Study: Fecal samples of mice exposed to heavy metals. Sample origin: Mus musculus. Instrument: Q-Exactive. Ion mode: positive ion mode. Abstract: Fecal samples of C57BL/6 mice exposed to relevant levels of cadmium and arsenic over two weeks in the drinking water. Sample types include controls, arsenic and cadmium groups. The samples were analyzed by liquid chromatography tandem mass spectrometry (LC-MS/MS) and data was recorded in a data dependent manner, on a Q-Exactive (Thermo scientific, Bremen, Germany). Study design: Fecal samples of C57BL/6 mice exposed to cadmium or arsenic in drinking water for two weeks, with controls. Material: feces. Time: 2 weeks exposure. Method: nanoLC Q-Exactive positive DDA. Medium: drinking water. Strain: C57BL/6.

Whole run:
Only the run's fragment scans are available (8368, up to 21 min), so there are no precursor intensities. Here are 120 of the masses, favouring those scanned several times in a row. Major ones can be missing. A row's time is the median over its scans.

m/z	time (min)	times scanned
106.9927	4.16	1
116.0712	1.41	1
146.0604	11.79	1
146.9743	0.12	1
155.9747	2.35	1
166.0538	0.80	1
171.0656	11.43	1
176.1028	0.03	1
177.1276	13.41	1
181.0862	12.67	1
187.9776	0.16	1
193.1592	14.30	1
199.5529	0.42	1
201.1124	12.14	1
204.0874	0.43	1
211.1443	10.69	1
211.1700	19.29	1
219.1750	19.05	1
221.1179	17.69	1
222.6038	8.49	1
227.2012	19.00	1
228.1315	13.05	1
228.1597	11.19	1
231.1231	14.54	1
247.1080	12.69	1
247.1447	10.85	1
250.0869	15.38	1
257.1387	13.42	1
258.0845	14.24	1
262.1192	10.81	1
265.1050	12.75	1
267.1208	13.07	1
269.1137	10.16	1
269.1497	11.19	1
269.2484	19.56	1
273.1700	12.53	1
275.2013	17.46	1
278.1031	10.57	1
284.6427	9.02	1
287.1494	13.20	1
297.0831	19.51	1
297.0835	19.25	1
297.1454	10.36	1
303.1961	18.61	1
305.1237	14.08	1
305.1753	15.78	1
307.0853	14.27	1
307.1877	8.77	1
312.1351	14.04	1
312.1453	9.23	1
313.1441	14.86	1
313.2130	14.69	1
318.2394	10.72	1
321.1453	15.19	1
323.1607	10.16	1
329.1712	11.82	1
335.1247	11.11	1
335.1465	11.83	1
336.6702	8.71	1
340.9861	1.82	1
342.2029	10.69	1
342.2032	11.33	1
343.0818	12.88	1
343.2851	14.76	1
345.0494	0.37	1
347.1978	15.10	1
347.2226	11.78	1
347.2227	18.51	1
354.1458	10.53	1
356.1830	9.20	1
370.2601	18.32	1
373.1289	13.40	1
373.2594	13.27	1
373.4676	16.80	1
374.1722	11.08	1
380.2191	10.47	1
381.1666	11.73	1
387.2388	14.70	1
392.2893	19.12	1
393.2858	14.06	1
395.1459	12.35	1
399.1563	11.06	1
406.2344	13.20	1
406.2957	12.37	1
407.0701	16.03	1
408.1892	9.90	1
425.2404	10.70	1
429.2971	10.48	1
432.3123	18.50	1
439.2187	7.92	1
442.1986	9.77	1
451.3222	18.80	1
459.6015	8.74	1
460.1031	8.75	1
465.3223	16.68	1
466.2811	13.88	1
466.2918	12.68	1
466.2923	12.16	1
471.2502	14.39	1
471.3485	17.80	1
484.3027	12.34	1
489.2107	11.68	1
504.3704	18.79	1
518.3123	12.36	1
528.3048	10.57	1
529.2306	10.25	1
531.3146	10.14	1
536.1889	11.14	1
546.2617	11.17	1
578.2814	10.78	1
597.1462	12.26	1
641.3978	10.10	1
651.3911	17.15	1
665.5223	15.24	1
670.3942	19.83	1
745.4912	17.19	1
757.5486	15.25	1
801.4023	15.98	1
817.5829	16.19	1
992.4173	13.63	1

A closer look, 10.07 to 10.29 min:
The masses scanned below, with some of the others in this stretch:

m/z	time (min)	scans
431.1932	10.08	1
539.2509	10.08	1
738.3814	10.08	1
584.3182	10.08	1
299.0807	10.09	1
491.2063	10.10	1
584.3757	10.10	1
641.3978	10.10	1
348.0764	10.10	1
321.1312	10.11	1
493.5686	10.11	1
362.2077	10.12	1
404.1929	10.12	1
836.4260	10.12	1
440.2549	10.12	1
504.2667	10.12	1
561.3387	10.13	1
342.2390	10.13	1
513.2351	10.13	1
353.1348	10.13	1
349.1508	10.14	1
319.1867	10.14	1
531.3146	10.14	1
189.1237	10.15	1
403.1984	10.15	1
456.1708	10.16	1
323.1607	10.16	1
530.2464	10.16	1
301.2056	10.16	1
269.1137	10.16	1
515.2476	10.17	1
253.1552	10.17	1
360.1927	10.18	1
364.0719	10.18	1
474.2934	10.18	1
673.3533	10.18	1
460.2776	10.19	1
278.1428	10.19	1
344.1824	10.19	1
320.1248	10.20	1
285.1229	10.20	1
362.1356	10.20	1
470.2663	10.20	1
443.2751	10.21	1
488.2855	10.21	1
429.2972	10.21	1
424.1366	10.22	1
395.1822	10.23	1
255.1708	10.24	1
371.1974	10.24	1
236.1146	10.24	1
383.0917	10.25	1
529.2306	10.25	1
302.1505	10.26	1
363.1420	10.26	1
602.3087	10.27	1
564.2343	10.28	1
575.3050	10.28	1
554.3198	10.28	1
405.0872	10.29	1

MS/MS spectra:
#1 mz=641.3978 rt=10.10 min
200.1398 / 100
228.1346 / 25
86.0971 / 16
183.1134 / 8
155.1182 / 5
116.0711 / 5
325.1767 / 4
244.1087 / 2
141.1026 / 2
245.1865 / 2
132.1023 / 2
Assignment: Low-mass fragments fit 116.0711 C5H10NO2+, 86.0971 C5H12N+. Possible markers: 86.0971 (leucine or isoleucine immonium). No formula scored well. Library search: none.

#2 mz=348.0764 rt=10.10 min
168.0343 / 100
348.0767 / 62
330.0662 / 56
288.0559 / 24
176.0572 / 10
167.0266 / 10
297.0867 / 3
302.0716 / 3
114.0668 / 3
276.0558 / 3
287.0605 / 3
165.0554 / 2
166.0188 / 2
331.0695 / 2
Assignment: Precursor loses H2O to 330.0662, C2H4O2 to 288.0559. No formula scored well. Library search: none.

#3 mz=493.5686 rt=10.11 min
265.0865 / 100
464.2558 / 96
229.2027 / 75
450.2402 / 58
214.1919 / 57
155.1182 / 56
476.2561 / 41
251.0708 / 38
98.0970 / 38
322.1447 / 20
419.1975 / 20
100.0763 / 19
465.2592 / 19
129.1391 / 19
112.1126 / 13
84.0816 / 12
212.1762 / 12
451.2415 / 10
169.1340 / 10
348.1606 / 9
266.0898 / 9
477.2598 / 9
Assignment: Low-mass fragments fit 129.1391 C7H17N2+, 112.1126 C7H14N+, 100.0763 C5H10NO+, 98.0970 C6H12N+, 84.0816 C5H10N+. No formula scored well. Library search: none.

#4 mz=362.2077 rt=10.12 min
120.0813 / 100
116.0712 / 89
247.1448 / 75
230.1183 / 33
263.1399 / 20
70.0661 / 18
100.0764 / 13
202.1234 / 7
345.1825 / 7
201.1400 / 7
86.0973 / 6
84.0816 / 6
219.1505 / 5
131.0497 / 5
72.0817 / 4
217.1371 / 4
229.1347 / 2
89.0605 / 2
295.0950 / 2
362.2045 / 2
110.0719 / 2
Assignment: Ion C19H28N3O4+, likely [M+H]+ of C19H27N3O4; structure open. Likely class: Carboxylic acids and derivatives.
Candidates for C19H27N3O4 [M+H]+, with the chance of each: NCCCCC(=O)NC(Cc1ccccc1)C(=O)N1CCCC1C(=O)O (in silico) (17%); Val-Phe-Pro, CC(C)C(N)C(=O)NC(Cc1ccccc1)C(=O)N1CCCC1C(=O)O (4%); none of these (79%)
Peak assignments: 70.0661 C4H8N+; 72.0817 C4H10N+; 84.0816 C5H10N+; 86.0973 C5H12N+; 100.0764 C5H10NO+; 116.0712 C5H10NO2+; 120.0813 C8H10N+; 131.0497 C9H7O+; 201.1400 C13H17N2+ (C6H11NO4 lost); 202.1234 C13H16NO+ (C6H12N2O3 lost); 219.1505 C13H19N2O+ (C6H9NO3 lost); 230.1183 C14H16NO2+ (C5H12N2O2 lost); 247.1448 C14H19N2O2+ (C5H9NO2 lost); 263.1399 C14H19N2O3+ (C5H9NO lost); 345.1825 C19H25N2O4+ (NH3 lost)

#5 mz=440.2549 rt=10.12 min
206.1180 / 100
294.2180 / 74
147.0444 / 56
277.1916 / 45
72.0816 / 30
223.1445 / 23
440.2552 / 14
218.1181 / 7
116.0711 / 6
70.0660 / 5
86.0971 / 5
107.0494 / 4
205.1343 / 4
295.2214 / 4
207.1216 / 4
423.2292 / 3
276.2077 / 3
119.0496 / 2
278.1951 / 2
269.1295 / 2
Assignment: Level 3: related to the [M+H]+ ion of Dicoumaroyl Spermidine, O=C(C=Cc1ccc(O)cc1)NCCCCNCCCNC(=O)C=Cc1ccc(O)cc1, with +H2 (+2.0157 Da). So [M+H]+ of C25H33N3O4. Most simply two more hydrogens (a reduced form), position undetermined. The scaffold is a hypothesis.
Peak assignments: 72.0816 C4H10N+; 119.0496 C8H7O+; 147.0444 C9H7O2+; 205.1343 C12H17N2O+; 206.1180 C12H16NO2+; 223.1445 C12H19N2O2+; 276.2077 C16H26N3O+ (C9H8O3 lost); 277.1916 C16H25N2O2+ (C9H9NO2 lost); 294.2180 C16H28N3O2+ (C9H6O2 lost); 423.2292 C25H31N2O4+ (NH3 lost); 440.2552 precursor

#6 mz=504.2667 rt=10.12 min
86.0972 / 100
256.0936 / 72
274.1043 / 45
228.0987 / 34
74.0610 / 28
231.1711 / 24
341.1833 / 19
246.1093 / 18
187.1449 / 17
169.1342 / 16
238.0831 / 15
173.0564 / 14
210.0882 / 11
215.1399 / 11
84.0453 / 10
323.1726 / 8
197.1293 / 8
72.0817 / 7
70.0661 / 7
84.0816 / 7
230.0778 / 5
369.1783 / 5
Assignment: Ion C21H38N5O9+, likely [M+H]+ of C21H37N5O9; structure open. Likely class: Polypeptides.
Peak assignments: 70.0661 C4H8N+; 72.0817 C4H10N+; 74.0610 C3H8NO+; 84.0453 C4H6NO+; 84.0816 C5H10N+; 86.0972 C5H12N+; 169.1342 C9H17N2O+; 173.0564 C6H9N2O4+; 187.1449 C9H19N2O2+; 197.1293 C10H17N2O2+; 210.0882 C9H12N3O3+; 215.1399 C10H19N2O3+; 228.0987 C9H14N3O4+; 230.0778 C8H12N3O5+; 231.1711 C11H23N2O3+; 238.0831 C10H12N3O4+; 246.1093 C9H16N3O5+; 256.0936 C10H14N3O5+; 274.1043 C10H16N3O6+; 369.1783 C16H25N4O6+ (C5H13NO3 lost)

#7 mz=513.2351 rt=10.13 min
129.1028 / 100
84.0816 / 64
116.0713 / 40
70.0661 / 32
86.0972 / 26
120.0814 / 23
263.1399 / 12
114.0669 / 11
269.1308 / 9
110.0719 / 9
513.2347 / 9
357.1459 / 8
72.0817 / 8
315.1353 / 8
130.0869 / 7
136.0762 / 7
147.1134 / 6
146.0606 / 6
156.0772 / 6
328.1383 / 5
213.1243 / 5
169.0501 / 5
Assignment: Ion formula probably C26H33N4O7+.
Peak assignments: 70.0661 C4H8N+; 72.0817 C4H10N+; 84.0816 C5H10N+; 86.0972 C5H12N+; 110.0719 C5H8N3+; 114.0669 C4H8N3O+; 116.0713 C5H10NO2+; 120.0814 C8H10N+; 129.1028 C6H13N2O+; 130.0869 C6H12NO2+; 136.0762 C8H10NO+; 146.0606 C9H8NO+; 147.1134 C6H15N2O2+; 156.0772 C6H10N3O2+; 169.0501 C8H9O4+; 213.1243 C10H17N2O3+; 263.1399 C14H19N2O3+; 269.1308 C16H17N2O2+; 315.1353 C17H19N2O4+ (C9H14N2O3 lost); 357.1459 C19H21N2O5+ (C7H12N2O2 lost); 513.2347 precursor

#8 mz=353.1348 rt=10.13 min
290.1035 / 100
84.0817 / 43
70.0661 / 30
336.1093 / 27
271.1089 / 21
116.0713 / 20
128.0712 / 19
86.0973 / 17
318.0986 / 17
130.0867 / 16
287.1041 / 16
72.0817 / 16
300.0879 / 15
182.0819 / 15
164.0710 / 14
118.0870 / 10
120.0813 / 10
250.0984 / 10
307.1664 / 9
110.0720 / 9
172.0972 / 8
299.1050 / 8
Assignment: Ion formula probably C16H21N2O7+. This scan alone may not settle the call.
Peak assignments: 70.0661 C4H8N+; 72.0817 C4H10N+; 84.0817 C5H10N+; 86.0973 C5H12N+; 116.0713 C5H10NO2+; 118.0870 C5H12NO2+; 120.0813 C8H10N+; 128.0712 C6H10NO2+; 130.0867 C6H12NO2+; 164.0710 C9H10NO2+ (C7H11NO5 lost); 172.0972 C8H14NO3+ (C8H7NO4 lost); 182.0819 C9H12NO3+ (C7H9NO4 lost); 271.1089 C15H15N2O3+; 287.1041 C15H15N2O4+; 290.1035 C15H16NO5+ (CH5NO2 lost); 299.1050 C16H15N2O4+ (3 H2O lost); 300.0879 C16H14NO5+ (2 H2O + NH3 lost); 318.0986 C16H16NO6+ (H2O + NH3 lost); 336.1093 C16H18NO7+ (NH3 lost)

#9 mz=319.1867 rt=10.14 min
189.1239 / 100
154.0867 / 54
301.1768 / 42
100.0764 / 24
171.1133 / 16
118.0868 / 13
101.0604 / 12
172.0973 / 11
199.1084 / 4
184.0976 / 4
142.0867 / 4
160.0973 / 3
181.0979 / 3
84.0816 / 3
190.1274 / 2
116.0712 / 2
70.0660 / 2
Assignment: Ion C14H27N2O6+, likely [M+H]+ of C14H26N2O6; structure open.
Candidates for C14H26N2O6 [M+H]+, with the chance of each: CC(C)(CO)C(O)C(=O)NCCC(=O)NCCCCC(=O)O (in silico) (11%); none of these (89%)
Peak assignments: 100.0764 C5H10NO+; 101.0604 C5H9O2+; 118.0868 C5H12NO2+; 154.0867 C8H12NO2+ (C6H15NO4 lost); 171.1133 C8H15N2O2+ (C6H12O4 lost); 172.0973 C8H14NO3+ (C6H13NO3 lost); 189.1239 C8H17N2O3+ (C6H10O3 lost); 199.1084 C9H15N2O3+ (C5H12O3 lost); 301.1768 C14H25N2O5+ (H2O lost)

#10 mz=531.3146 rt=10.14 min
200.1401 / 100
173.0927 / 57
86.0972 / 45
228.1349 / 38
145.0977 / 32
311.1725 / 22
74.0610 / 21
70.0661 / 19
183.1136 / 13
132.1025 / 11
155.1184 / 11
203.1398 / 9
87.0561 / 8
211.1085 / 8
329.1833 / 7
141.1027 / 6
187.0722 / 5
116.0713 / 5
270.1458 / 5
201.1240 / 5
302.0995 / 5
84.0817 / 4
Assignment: Low-mass fragments fit 173.0927 C7H13N2O3+, 145.0977 C6H13N2O2+, 132.1025 C6H14NO2+, 116.0713 C5H10NO2+, 87.0561 C3H7N2O+, 86.0972 C5H12N+, 74.0610 C3H8NO+, 70.0661 C4H8N+. Possible markers: 86.0972 (leucine or isoleucine immonium), 70.0661 (proline immonium). Ranked ion formulas (unconfirmed): C23H43N6O8+, score 0.13. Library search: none.

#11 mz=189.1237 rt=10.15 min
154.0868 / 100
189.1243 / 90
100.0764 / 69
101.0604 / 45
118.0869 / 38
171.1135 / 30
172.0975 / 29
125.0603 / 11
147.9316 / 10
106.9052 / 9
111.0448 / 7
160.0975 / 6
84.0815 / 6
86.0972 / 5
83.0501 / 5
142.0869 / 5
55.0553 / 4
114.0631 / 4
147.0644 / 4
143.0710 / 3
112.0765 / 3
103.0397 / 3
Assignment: Composition C8H17N2O3+; not identified further.
Peak assignments: 55.0553 C4H7+ (C4H10N2O3 lost); 83.0501 C5H7O+ (C3H10N2O2 lost); 84.0815 C5H10N+ (C3H7NO3 lost); 86.0972 C5H12N+ (C3H5NO3 lost); 100.0764 C5H10NO+ (C3H7NO2 lost); 101.0604 C5H9O2+ (C3H8N2O lost); 111.0448 C6H7O2+; 118.0869 C5H12NO2+ (C3H5NO lost); 125.0603 C7H9O2+; 142.0869 C7H12NO2+ (CH5NO lost); 154.0868 C8H12NO2+ (H2O + NH3 lost); 160.0975 C7H14NO3+ (CH3N lost); 171.1135 C8H15N2O2+ (H2O lost); 172.0975 C8H14NO3+ (NH3 lost); 189.1243 precursor

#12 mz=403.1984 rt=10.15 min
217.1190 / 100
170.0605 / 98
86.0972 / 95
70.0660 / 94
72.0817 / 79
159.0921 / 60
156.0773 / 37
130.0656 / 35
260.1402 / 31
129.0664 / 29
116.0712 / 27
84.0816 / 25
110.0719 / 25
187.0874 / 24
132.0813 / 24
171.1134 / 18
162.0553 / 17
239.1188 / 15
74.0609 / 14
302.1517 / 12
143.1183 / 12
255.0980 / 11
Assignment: Tentatively CC(O)C(NC(=O)C(N)Cc1c[nH]c2ccccc12)C(=O)N1CCCC1C(=O)O or a related isomer (C20H26N4O5, [M+H]+). Likely class: Carboxylic acids and derivatives.
Candidates for C20H26N4O5 [M+H]+, with the chance of each: CC(O)C(NC(=O)C(N)Cc1c[nH]c2ccccc12)C(=O)N1CCCC1C(=O)O (24%); CC(O)C(NC(=O)C1CCCN1C(=O)C(N)Cc1c[nH]c2ccccc12)C(=O)O (4%); CC(O)C(NC(=O)C(Cc1c[nH]c2ccccc12)NC(=O)C1CCCN1)C(=O)O (4%); none of these (68%)
Peak assignments: 70.0660 C4H8N+; 72.0817 C4H10N+; 74.0609 C3H8NO+; 84.0816 C5H10N+; 86.0972 C5H12N+; 110.0719 C5H8N3+; 116.0712 C5H10NO2+; 129.0664 C5H9N2O2+; 130.0656 C9H8N+; 132.0813 C9H10N+; 143.1183 C7H15N2O+; 156.0773 C6H10N3O2+; 159.0921 C10H11N2+; 162.0553 C9H8NO2+; 170.0605 C11H8NO+; 171.1134 C8H15N2O2+; 187.0874 C11H11N2O+; 217.1190 C9H17N2O4+ (C11H10N2O lost); 239.1188 C15H15N2O+ (C5H12N2O4 lost); 255.0980 C11H15N2O5+ (C9H12N2 lost); 260.1402 C14H18N3O2+ (C6H9NO3 lost); 302.1517 C16H20N3O3+ (C4H7NO2 lost)

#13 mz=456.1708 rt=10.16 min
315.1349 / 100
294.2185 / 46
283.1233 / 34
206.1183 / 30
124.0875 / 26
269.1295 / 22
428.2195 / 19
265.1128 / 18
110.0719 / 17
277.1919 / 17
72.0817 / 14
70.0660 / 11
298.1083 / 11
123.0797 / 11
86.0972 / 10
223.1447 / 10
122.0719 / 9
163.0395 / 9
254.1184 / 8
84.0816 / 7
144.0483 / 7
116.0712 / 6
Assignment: Low-mass fragments fit 124.0875 C6H10N3+, 122.0719 C6H8N3+, 116.0712 C5H10NO2+, 110.0719 C5H8N3+, 86.0972 C5H12N+, 84.0816 C5H10N+, 72.0817 C4H10N+, 70.0660 C4H8N+. Possible markers: 110.0719 (histidine immonium). No formula scored well. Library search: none.

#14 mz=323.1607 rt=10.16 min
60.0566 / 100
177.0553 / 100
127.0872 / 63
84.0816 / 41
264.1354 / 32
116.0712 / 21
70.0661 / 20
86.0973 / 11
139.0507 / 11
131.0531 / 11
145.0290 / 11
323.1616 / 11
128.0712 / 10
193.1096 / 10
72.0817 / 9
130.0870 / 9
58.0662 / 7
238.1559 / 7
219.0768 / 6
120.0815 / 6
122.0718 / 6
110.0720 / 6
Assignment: Ion C16H23N2O5+, likely [M+H]+ of C16H22N2O5; structure open.
Peak assignments: 58.0662 C3H8N+; 70.0661 C4H8N+; 72.0817 C4H10N+; 84.0816 C5H10N+; 86.0973 C5H12N+; 116.0712 C5H10NO2+; 120.0815 C8H10N+; 127.0872 C6H11N2O+ (C10H12O4 lost); 128.0712 C6H10NO2+ (C10H13NO3 lost); 130.0870 C6H12NO2+ (C10H11NO3 lost); 139.0507 C6H7N2O2+ (C10H16O3 lost); 145.0290 C9H5O2+ (C7H18N2O3 lost); 177.0553 C10H9O3+ (C6H14N2O2 lost); 219.0768 C11H11N2O3+ (C5H12O2 lost); 323.1616 precursor

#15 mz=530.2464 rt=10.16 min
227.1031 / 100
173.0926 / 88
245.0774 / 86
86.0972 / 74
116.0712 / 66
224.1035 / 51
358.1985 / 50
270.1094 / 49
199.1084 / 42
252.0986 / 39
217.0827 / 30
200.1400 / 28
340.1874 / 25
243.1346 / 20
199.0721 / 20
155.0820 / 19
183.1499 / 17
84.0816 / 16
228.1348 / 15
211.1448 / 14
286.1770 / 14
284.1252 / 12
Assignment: Ion C22H36N5O10+, likely [M+H]+ of C22H35N5O10; structure open. Likely class: Polypeptides.
Peak assignments: 84.0816 C5H10N+; 86.0972 C5H12N+; 116.0712 C5H10NO2+; 155.0820 C7H11N2O2+; 173.0926 C7H13N2O3+; 183.1499 C10H19N2O+; 199.0721 C8H11N2O4+; 199.1084 C9H15N2O3+; 200.1400 C9H18N3O2+; 211.1448 C11H19N2O2+; 217.0827 C8H13N2O5+; 224.1035 C10H14N3O3+; 227.1031 C10H15N2O4+; 228.1348 C10H18N3O3+; 243.1346 C11H19N2O4+; 245.0774 C9H13N2O6+; 252.0986 C11H14N3O4+; 270.1094 C11H16N3O5+; 284.1252 C12H18N3O5+; 286.1770 C13H24N3O4+; 340.1874 C16H26N3O5+ (C6H10N2O5 lost); 358.1985 C16H28N3O6+ (C6H8N2O4 lost)

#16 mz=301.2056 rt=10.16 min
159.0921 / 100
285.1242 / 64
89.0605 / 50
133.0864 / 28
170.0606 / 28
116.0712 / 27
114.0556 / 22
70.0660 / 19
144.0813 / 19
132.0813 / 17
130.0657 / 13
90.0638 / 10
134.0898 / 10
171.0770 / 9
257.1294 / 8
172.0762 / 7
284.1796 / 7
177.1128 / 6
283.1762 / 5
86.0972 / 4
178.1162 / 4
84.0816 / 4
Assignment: Low-mass fragments fit 89.0605 C4H9O2+, 70.0660 C4H8N+. Possible markers: 89.0605 (polyethylene glycol unit), 70.0660 (proline immonium). No formula scored well. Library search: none.

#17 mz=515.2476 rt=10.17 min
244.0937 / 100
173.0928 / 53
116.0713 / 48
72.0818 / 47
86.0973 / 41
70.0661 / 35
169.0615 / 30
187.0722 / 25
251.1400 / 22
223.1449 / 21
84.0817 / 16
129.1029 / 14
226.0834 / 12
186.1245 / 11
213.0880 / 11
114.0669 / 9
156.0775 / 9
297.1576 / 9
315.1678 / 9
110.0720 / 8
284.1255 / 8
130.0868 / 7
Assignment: Ion C21H35N6O9+, likely [M+H]+ of C21H34N6O9; structure open. Likely class: Polypeptides.
Peak assignments: 70.0661 C4H8N+; 72.0818 C4H10N+; 84.0817 C5H10N+; 86.0973 C5H12N+; 110.0720 C5H8N3+; 114.0669 C4H8N3O+; 116.0713 C5H10NO2+; 129.1029 C6H13N2O+; 130.0868 C6H12NO2+; 156.0775 C6H10N3O2+; 169.0615 C7H9N2O3+; 173.0928 C7H13N2O3+; 186.1245 C8H16N3O2+; 187.0722 C7H11N2O4+; 213.0880 C9H13N2O4+; 223.1449 C12H19N2O2+; 226.0834 C9H12N3O4+; 244.0937 C9H14N3O5+; 251.1400 C13H19N2O3+; 284.1255 C12H18N3O5+; 297.1576 C13H21N4O4+

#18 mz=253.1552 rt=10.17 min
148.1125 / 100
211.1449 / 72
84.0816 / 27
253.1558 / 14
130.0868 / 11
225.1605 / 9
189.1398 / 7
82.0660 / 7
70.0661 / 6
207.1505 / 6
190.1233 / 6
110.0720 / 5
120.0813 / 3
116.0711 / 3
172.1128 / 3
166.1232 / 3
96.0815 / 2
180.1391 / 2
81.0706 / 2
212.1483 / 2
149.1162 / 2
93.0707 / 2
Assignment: Composition C13H21N2O3+; not identified further. Likely class: Carboxylic acids and derivatives.
Peak assignments: 70.0661 C4H8N+ (C9H13NO3 lost); 82.0660 C5H8N+ (C8H13NO3 lost); 84.0816 C5H10N+ (C8H11NO3 lost); 130.0868 C6H12NO2+ (C7H9NO lost); 148.1125 C10H14N+ (C3H7NO3 lost); 189.1398 C12H17N2+ (CH2O2 + H2O lost); 190.1233 C12H16NO+ (CH5NO2 lost); 207.1505 C12H19N2O+ (CH2O2 lost); 211.1449 C11H19N2O2+ (C2H2O lost); 225.1605 C12H21N2O2+ (CO lost); 253.1558 precursor

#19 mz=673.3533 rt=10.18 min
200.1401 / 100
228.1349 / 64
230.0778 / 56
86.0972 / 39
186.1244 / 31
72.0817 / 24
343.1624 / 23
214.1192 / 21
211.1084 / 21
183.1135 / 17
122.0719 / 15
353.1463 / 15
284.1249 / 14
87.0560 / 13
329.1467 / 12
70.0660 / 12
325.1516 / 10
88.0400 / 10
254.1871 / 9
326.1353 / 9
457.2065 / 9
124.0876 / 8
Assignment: Low-mass fragments fit 124.0876 C6H10N3+, 122.0719 C6H8N3+, 88.0400 C3H6NO2+, 87.0560 C3H7N2O+, 86.0972 C5H12N+, 72.0817 C4H10N+, 70.0660 C4H8N+. No formula scored well. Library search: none.

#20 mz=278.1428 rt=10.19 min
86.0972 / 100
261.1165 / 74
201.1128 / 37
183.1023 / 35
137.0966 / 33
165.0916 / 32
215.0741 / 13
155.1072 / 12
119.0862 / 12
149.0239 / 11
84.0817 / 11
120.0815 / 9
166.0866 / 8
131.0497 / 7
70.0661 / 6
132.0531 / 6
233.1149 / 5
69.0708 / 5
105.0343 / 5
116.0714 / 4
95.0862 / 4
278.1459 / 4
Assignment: Ion formula probably C12H24NO4S+.
Peak assignments: 69.0708 C5H9+; 105.0343 C7H5O+; 119.0862 C9H11+; 131.0497 C9H7O+; 137.0966 C9H13O+; 155.1072 C9H15O2+ (C3H9NO2S lost); 165.0916 C10H13O2+; 166.0866 C9H12NO2+; 183.1023 C10H15O3+; 201.1128 C10H17O4+ (C2H7NS lost); 215.0741 C10H15O3S+; 261.1165 C12H21O4S+ (NH3 lost); 278.1459 precursor

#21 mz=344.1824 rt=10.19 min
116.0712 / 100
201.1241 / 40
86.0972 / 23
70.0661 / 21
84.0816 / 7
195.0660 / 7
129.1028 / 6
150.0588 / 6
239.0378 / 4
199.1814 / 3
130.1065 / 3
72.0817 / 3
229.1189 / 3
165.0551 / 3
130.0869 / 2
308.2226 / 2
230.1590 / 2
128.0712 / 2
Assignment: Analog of Valylproline (CC(C)C(N)C(=O)N1CCCC1C(=O)O); mass difference +129.0426, +C5H7NO3. That gives C15H25N3O6 ([M+H]+). The link is tentative.
Peak assignments: 70.0661 C4H8N+; 72.0817 C4H10N+; 84.0816 C5H10N+; 86.0972 C5H12N+; 116.0712 C5H10NO2+; 129.1028 C6H13N2O+; 130.0869 C6H12NO2+; 201.1241 C9H17N2O3+ (C6H9NO3 lost)

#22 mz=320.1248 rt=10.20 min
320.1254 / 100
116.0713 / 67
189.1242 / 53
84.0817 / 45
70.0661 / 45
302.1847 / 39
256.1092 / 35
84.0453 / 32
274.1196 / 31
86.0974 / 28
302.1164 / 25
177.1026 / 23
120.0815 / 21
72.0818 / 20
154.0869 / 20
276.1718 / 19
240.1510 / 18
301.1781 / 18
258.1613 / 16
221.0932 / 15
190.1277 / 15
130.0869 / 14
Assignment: Ion C15H18N3O5+, likely [M+H]+ of C15H17N3O5; structure open. Likely class: Carboxylic acids and derivatives.
Peak assignments: 70.0661 C4H8N+; 72.0818 C4H10N+; 84.0453 C4H6NO+; 84.0817 C5H10N+; 86.0974 C5H12N+; 116.0713 C5H10NO2+; 120.0815 C8H10N+; 130.0869 C6H12NO2+ (C9H6N2O3 lost); 154.0869 C8H12NO2+ (C7H6N2O3 lost); 177.1026 C10H13N2O+ (C5H5NO4 lost); 221.0932 C11H13N2O3+ (C4H5NO2 lost); 256.1092 C14H14N3O2+ (CH2O2 + H2O lost); 274.1196 C14H16N3O3+ (CH2O2 lost); 302.1164 C15H16N3O4+ (H2O lost); 320.1254 precursor

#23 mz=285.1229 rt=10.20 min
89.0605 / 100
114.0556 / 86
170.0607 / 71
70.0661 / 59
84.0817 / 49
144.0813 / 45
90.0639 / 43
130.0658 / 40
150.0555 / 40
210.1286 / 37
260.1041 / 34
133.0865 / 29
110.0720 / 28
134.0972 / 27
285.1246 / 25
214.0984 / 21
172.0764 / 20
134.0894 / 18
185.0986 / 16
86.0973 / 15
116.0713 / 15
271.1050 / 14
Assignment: Low-mass fragments fit 144.0813 C10H10N+, 134.0972 C9H12N+, 130.0658 C9H8N+, 116.0713 C5H10NO2+, 114.0556 C5H8NO2+, 110.0720 C5H8N3+, 89.0605 C4H9O2+, 86.0973 C5H12N+, 84.0817 C5H10N+, 70.0661 C4H8N+. Possible markers: 130.0658 (indole methylene), 110.0720 (histidine immonium), 89.0605 (polyethylene glycol unit). No formula scored well. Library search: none.

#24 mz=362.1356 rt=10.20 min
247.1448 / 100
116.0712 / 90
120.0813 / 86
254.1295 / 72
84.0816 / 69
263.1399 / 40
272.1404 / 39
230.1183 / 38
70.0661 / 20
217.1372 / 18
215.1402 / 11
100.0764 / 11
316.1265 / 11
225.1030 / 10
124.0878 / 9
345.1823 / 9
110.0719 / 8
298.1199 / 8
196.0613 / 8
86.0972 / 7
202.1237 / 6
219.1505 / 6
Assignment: Best formula C17H19N3O6 as [M+H]+; not identified further.
Peak assignments: 70.0661 C4H8N+; 84.0816 C5H10N+; 86.0972 C5H12N+; 100.0764 C5H10NO+; 110.0719 C5H8N3+; 116.0712 C5H10NO2+; 120.0813 C8H10N+; 124.0878 C6H10N3+; 196.0613 C9H10NO4+ (C8H10N2O2 lost); 202.1237 C13H16NO+ (C4H4N2O5 lost); 225.1030 C14H13N2O+ (C3H7NO5 lost); 230.1183 C14H16NO2+ (C3H4N2O4 lost); 247.1448 C14H19N2O2+ (C3HNO4 lost); 254.1295 C15H16N3O+ (C2H4O5 lost); 263.1399 C14H19N2O3+ (C3HNO3 lost); 272.1404 C15H18N3O2+ (C2H2O4 lost); 298.1199 C16H16N3O3+ (CH2O2 + H2O lost)

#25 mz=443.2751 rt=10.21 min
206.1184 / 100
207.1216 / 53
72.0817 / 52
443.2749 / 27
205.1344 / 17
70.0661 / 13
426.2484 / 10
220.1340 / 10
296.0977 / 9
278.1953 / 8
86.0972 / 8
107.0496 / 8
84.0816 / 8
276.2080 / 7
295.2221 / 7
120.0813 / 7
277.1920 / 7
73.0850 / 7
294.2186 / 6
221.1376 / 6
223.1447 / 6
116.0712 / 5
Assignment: Low-mass fragments fit 120.0813 C8H10N+, 116.0712 C5H10NO2+, 107.0496 C7H7O+, 86.0972 C5H12N+, 84.0816 C5H10N+, 72.0817 C4H10N+, 70.0661 C4H8N+. Ranked ion formulas (unconfirmed): C26H39N2O2S+, score 0.22. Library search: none.

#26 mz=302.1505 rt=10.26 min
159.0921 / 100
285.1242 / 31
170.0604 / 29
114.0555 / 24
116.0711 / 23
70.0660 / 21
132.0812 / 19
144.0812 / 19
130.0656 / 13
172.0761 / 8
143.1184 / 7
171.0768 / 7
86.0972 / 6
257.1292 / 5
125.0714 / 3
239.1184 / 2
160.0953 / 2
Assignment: C16H19N3O3, [M+H]+: trp-pro or an isomer (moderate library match). NC(Cc1c[nH]c2ccccc12)C(=O)N1CCCC1C(=O)O. Belongs to Organic acids and derivatives > Carboxylic acids and derivatives.
Peak assignments: 132.0812 C9H10N+ (C7H10N2O3 lost); 144.0812 C10H10N+ (C6H10N2O3 lost); 159.0921 C10H11N2+ (C6H9NO3 lost); 170.0604 C11H8NO+ (C5H12N2O2 lost); 257.1292 C15H17N2O2+ (CH3NO lost); 285.1242 C16H17N2O3+ (NH3 lost)

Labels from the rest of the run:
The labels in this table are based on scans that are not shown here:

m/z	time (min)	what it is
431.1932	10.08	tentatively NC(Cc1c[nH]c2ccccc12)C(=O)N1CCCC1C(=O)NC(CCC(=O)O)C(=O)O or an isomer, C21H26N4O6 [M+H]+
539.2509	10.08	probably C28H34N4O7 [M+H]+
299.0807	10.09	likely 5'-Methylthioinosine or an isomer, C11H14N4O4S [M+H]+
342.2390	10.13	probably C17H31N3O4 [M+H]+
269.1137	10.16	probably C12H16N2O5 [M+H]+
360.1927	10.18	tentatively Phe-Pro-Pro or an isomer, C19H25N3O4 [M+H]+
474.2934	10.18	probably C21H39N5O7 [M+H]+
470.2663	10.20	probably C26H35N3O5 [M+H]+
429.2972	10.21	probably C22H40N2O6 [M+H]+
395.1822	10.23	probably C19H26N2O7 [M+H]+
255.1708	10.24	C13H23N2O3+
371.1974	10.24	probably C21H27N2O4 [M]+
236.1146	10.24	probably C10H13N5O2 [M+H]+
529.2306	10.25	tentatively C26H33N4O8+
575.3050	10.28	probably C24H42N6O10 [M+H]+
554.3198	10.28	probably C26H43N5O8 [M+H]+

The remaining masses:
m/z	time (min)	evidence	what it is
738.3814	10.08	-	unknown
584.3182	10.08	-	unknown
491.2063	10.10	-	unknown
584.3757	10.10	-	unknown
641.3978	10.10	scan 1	unknown
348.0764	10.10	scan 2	unknown
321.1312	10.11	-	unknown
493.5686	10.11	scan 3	unknown
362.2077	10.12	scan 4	probably C19H27N3O4 [M+H]+
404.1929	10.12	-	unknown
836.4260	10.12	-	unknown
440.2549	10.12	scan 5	probably C25H33N3O4 [M+H]+
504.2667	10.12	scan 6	probably C21H37N5O9 [M+H]+
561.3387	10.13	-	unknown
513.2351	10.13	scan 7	tentatively C26H33N4O7+
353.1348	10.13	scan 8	tentatively C16H21N2O7+
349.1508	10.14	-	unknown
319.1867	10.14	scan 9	probably C14H26N2O6 [M+H]+
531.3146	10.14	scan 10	unknown
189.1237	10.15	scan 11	C8H17N2O3+
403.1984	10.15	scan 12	tentatively CC(O)C(NC(=O)C(N)Cc1c[nH]c2ccccc12)C(=O)N1CCCC1C(=O)O or an isomer, C20H26N4O5 [M+H]+
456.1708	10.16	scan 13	unknown
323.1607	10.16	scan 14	probably C16H22N2O5 [M+H]+
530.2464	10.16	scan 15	probably C22H35N5O10 [M+H]+
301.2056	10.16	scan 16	unknown
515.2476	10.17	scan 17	probably C21H34N6O9 [M+H]+
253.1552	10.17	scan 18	C13H21N2O3+
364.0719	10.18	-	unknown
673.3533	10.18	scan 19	unknown
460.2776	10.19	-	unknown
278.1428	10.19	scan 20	tentatively C12H24NO4S+
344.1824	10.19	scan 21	probably C15H25N3O6 [M+H]+
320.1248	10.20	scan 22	probably C15H17N3O5 [M+H]+
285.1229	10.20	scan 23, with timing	probably [M+H-NH3]+ of the molecule that gives 302.1505 (tentatively trp-pro or an isomer)
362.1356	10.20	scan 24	probably C17H19N3O6 [M+H]+
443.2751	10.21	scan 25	unknown
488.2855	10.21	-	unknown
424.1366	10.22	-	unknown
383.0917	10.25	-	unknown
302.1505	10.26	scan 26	tentatively trp-pro or an isomer, C16H19N3O3 [M+H]+
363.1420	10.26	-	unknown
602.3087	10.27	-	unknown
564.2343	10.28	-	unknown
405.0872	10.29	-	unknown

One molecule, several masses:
- At 10.26 min, 2 masses probably come from one molecule, tentatively trp-pro or an isomer (C16H19N3O3): 302.1505 [M+H]+ and 285.1229 [M+H-NH3]+.